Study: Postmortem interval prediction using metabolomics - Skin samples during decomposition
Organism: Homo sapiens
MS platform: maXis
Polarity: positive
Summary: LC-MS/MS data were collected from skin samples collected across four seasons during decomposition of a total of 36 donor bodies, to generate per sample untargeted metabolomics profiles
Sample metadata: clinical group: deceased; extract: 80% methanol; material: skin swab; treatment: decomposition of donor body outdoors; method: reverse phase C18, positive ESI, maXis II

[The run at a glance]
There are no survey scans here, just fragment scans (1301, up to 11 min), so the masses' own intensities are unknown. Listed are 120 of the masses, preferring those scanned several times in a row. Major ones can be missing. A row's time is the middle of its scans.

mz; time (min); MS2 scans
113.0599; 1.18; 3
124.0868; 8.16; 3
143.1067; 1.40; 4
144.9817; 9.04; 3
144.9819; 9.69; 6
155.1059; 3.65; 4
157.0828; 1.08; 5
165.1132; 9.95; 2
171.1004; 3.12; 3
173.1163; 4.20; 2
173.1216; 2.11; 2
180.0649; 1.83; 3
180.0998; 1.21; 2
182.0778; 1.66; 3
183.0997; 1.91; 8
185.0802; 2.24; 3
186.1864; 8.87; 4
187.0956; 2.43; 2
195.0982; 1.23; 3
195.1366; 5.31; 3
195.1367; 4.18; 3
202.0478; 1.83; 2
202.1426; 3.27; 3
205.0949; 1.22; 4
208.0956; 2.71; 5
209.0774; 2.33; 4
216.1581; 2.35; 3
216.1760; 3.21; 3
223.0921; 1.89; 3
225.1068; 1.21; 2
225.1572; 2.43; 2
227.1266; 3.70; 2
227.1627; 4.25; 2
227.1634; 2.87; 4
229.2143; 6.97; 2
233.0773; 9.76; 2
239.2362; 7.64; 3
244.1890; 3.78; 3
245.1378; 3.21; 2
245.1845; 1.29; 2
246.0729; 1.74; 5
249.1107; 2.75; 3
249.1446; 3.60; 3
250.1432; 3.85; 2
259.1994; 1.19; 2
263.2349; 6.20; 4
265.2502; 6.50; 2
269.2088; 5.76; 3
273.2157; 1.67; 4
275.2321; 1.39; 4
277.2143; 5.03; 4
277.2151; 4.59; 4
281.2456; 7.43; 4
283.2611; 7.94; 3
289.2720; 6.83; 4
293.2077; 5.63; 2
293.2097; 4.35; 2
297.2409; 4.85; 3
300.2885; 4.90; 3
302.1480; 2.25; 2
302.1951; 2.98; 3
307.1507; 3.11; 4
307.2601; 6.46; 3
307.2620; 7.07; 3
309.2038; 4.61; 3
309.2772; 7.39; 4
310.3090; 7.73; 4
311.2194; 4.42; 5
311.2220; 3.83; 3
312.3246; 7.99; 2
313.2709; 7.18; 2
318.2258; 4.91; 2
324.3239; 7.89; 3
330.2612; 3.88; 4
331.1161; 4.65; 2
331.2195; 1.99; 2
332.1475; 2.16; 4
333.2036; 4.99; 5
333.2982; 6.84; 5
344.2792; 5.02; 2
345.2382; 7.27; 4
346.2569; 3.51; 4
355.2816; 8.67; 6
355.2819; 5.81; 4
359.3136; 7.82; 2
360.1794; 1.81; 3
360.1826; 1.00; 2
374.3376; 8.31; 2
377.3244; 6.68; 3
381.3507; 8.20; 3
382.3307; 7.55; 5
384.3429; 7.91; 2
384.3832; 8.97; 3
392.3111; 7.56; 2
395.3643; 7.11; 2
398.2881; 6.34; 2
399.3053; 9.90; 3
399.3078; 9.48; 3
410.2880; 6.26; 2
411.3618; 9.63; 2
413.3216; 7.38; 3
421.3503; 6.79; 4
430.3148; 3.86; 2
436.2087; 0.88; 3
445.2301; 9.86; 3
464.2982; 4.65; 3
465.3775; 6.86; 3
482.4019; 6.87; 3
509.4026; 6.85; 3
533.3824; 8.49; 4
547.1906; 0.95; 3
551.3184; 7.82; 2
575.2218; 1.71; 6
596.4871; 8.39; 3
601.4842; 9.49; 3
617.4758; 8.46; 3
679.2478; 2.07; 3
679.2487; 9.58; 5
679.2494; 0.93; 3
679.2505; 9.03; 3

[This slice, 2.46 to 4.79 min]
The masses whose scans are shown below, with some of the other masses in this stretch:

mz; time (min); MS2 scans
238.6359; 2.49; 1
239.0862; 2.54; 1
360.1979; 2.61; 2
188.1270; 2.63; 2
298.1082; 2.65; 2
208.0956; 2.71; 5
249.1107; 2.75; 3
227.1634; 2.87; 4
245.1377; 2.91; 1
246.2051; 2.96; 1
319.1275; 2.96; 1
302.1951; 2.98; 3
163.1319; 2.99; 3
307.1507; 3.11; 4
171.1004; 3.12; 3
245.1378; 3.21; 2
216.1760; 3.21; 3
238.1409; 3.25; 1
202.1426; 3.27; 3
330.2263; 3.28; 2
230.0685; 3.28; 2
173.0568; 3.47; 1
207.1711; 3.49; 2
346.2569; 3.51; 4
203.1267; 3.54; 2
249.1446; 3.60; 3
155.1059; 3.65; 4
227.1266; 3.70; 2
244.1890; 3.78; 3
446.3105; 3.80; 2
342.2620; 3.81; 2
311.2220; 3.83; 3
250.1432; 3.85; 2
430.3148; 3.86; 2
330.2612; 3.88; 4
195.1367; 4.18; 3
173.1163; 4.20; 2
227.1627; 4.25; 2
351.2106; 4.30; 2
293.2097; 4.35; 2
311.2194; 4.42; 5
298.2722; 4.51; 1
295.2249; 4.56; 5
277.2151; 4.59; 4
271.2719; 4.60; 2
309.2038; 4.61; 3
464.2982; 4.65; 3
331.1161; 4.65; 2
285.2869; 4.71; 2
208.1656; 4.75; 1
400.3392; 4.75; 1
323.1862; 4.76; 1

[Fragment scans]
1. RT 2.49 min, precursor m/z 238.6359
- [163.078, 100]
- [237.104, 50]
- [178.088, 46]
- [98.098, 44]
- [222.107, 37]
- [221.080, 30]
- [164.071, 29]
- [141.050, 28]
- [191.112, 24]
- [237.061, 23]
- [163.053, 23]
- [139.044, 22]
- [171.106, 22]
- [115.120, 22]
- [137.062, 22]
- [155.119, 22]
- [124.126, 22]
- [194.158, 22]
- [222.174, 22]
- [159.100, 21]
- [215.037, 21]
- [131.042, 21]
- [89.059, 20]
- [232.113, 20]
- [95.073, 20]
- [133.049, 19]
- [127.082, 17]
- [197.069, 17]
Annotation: No confident formula. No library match.

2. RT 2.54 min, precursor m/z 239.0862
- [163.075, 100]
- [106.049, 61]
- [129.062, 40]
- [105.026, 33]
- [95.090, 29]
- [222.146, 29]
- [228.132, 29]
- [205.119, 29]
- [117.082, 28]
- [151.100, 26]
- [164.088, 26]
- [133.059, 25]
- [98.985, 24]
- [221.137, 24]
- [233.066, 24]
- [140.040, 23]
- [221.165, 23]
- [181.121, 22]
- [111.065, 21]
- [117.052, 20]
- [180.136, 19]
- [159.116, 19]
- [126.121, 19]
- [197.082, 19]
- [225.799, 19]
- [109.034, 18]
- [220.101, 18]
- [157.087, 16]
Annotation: Fragments with one fitting formula: 111.065 C4H7N4+, 106.049 C3H8NO3+. No confident formula. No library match.

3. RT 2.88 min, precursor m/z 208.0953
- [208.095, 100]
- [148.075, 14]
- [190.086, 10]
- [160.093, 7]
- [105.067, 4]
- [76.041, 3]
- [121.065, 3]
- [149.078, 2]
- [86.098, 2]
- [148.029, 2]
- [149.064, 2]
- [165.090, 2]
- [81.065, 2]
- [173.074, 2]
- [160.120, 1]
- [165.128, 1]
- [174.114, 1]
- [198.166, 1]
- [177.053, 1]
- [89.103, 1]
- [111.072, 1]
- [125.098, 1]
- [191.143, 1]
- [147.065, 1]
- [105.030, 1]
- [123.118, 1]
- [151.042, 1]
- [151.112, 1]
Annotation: Best ion formula, uncertain: C11H14NO3+.
Peaks: 208.095: precursor; 190.086: C11H12NO2+; 177.053: C10H9O3+; 165.090: C10H13O2+; 148.075: C9H10NO+; 125.098: C8H13O+; 121.065: C8H9O+; 76.041: C2H6NO2+

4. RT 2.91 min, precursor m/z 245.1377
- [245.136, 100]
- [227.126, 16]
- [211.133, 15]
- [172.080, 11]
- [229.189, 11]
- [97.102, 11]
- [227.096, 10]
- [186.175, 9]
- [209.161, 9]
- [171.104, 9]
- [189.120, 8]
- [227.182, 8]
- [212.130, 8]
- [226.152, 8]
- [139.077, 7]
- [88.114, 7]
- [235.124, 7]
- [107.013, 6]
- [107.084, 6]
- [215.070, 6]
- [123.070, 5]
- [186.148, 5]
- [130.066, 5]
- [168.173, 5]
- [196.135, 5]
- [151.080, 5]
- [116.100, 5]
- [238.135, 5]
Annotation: Best ion formula, uncertain: C12H21O5+. This scan alone may not settle the call.

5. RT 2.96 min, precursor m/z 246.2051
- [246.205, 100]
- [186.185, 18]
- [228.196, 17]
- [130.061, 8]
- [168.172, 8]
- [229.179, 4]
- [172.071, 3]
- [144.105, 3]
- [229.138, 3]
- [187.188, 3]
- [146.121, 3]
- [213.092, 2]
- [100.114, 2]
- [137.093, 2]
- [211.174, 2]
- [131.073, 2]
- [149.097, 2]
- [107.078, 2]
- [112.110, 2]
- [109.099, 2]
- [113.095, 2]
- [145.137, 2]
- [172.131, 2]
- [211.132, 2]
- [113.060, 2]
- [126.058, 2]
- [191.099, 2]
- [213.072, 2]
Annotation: Likely formula C13H27NO3 ([M+H]+, ion C13H28NO3+).
Peaks: 246.205: precursor; 229.179: C13H25O3+; 228.196: C13H26NO2+; 186.185: C11H24NO+; 172.131: C9H18NO2+; 113.095: C7H13O+; 113.060: C6H9O2+; 100.114: C6H14N+

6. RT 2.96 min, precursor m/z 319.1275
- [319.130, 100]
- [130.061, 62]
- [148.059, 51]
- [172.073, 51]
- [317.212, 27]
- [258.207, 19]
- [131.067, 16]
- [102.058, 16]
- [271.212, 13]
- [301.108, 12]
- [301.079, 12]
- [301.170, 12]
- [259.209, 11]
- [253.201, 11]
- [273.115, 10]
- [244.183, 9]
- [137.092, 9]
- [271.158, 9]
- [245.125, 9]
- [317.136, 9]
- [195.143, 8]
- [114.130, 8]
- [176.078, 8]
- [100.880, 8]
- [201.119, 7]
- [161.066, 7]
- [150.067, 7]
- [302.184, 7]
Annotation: Tentatively 2-[3-(1H-indol-3-yl)propanoylamino]pentanedioic acid, O=C(O)CCC(NC(=O)CCc1c[nH]c2ccccc12)C(=O)O (C16H18N2O5, [M+H]+).

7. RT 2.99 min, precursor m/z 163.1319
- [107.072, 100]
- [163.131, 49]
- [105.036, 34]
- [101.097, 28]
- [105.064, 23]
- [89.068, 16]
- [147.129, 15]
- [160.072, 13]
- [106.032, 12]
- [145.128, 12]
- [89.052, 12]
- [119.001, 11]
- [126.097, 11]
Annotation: Best ion formula, uncertain: C8H19O3+.

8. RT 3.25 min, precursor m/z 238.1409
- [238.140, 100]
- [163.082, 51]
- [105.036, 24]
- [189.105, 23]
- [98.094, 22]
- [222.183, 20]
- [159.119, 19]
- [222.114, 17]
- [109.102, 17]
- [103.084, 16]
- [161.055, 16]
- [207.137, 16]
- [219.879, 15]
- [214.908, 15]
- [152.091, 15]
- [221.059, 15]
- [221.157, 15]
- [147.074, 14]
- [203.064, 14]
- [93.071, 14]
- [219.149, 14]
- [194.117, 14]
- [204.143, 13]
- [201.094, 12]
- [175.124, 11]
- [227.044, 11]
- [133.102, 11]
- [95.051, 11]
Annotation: The ion is C11H21NNaO3+. Another ion of the same compound would help confirm this.

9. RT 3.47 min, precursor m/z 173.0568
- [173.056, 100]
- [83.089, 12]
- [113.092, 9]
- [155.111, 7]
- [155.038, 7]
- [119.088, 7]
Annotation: Best ion formula, uncertain: C9H10NaO2+. Another ion of the same compound would help confirm this.

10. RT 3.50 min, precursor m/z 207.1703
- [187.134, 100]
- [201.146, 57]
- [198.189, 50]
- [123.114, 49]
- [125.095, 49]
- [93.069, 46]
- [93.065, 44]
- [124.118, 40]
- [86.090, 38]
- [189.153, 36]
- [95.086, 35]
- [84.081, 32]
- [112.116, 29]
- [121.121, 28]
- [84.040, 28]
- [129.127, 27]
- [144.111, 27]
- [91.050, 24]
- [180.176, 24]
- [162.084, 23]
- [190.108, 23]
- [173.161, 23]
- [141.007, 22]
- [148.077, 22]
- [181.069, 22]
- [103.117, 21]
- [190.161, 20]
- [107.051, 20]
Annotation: No confident formula. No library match.

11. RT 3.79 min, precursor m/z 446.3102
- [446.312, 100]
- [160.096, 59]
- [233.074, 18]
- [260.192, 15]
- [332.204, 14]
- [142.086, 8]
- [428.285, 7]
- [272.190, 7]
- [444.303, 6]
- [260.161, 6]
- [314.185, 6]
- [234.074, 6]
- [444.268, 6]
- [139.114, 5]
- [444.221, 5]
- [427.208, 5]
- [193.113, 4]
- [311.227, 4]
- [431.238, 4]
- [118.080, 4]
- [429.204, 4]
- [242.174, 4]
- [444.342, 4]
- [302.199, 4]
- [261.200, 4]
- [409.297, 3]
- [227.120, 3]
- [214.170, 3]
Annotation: No confident formula. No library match.

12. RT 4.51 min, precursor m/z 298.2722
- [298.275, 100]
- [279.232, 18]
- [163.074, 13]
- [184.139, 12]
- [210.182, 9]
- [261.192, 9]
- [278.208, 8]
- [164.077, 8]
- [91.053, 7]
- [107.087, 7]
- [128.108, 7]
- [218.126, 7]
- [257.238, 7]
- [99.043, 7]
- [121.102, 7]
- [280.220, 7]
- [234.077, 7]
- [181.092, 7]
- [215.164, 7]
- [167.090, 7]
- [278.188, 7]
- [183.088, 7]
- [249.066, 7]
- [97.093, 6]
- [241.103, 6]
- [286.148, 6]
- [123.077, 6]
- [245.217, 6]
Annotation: Best ion formula, uncertain: C18H36NO2+. This scan alone may not settle the call.

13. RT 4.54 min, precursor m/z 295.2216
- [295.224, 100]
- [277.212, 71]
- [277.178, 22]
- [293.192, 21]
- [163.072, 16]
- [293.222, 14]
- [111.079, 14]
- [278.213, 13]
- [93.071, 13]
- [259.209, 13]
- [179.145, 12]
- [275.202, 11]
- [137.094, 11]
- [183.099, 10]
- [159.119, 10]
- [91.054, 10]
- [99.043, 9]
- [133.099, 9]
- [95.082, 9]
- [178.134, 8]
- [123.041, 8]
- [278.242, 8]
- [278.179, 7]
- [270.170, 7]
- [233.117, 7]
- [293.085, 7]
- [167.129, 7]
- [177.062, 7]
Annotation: Mass differences fit H2O to 277.212. Fragments with one fitting formula: 93.071 C7H9+. No confident formula. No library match.

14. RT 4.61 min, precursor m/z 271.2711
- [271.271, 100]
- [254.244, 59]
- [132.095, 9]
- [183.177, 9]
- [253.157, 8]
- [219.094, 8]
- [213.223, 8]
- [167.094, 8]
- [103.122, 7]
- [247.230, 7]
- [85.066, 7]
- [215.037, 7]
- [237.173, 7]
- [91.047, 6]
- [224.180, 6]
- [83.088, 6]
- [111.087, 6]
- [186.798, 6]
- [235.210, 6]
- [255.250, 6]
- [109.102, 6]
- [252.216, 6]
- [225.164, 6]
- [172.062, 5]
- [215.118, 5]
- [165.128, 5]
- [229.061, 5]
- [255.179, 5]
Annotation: Mass differences fit NH3 to 254.244. Fragments with one fitting formula: 103.122 C5H15N2+. No confident formula. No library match.

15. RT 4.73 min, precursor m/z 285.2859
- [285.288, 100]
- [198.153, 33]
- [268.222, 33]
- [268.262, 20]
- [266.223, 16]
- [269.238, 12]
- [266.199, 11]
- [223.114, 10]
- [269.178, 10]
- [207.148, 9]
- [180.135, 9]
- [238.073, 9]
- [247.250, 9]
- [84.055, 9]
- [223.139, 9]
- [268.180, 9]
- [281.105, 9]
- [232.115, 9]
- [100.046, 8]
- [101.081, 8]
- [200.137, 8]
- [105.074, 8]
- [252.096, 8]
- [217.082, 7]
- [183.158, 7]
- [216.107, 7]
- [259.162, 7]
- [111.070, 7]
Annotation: Best ion formula, uncertain: C17H37N2O+. This scan alone may not settle the call.

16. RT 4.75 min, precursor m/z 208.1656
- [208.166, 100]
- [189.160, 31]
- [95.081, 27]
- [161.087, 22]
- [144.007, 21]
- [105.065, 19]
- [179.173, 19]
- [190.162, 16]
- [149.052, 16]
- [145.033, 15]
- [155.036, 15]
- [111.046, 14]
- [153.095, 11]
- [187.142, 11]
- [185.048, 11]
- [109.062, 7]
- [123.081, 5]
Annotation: Best ion formula, uncertain: C11H23NNaO+. Another ion of the same compound would help confirm this. Some main peaks are unassigned, so the spectrum may be mixed.

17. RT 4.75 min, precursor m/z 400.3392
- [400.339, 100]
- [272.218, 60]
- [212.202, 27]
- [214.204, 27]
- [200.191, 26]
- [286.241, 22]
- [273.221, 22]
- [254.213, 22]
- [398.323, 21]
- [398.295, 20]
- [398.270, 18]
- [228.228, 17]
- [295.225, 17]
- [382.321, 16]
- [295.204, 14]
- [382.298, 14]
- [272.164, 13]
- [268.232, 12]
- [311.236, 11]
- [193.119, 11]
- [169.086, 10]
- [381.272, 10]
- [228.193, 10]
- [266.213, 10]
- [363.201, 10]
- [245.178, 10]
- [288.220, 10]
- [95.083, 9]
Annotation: Best ion formula, uncertain: C23H46NO4+. This scan alone may not settle the call.

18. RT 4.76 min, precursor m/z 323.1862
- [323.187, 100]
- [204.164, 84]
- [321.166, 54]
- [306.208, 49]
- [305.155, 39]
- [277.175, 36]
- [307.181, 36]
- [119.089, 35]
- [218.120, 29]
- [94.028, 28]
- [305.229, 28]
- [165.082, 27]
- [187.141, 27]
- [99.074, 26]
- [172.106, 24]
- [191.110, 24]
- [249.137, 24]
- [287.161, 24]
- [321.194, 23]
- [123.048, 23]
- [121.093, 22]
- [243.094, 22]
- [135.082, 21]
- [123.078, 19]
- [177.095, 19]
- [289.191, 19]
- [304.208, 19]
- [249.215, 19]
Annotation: Best ion formula, uncertain: C18H27O5+. This scan alone may not settle the call. Some main peaks are unassigned, so the spectrum may be mixed.

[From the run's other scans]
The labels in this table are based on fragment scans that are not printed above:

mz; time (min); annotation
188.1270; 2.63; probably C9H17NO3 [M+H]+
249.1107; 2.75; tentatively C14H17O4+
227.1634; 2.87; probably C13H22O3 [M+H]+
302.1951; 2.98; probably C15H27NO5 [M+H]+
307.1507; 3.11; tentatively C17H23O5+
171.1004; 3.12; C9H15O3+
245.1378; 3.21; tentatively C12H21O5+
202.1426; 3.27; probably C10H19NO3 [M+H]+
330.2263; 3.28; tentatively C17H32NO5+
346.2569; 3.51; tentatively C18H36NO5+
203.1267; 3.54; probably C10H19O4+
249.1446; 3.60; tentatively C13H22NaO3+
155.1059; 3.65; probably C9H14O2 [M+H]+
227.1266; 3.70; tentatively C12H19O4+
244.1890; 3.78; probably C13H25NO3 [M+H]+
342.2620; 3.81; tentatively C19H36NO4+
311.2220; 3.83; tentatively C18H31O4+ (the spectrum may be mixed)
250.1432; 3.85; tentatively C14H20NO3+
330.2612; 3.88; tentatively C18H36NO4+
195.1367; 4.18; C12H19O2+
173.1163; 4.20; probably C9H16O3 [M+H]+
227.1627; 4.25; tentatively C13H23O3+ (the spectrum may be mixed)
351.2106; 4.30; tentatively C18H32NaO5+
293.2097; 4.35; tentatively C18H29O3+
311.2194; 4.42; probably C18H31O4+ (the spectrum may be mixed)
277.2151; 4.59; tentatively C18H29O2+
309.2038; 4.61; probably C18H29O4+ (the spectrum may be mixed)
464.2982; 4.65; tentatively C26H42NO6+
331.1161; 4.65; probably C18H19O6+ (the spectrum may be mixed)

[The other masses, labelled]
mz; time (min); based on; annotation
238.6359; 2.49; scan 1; unknown
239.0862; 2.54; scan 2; unknown
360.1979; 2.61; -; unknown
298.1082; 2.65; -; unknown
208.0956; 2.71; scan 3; tentatively C11H14NO3+
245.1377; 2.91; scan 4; tentatively C12H21O5+
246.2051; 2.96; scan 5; probably C13H27NO3 [M+H]+
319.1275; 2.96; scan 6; tentatively 2-[3-(1H-indol-3-yl)propanoylamino]pentanedioic acid, C16H18N2O5 [M+H]+
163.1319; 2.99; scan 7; tentatively C8H19O3+
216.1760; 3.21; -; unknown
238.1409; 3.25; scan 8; probably C11H21NNaO3+
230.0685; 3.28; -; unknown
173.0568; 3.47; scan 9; tentatively C9H10NaO2+
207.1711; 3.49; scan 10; unknown
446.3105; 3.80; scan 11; unknown
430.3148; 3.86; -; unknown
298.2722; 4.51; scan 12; tentatively C18H36NO2+
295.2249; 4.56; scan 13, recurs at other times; unknown (perhaps background, or a peak's tail)
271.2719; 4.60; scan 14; unknown
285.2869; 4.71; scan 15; tentatively C17H37N2O+
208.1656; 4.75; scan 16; tentatively C11H23NNaO+ (the spectrum may be mixed)
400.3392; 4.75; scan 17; tentatively C23H46NO4+
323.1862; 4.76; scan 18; tentatively C18H27O5+ (the spectrum may be mixed)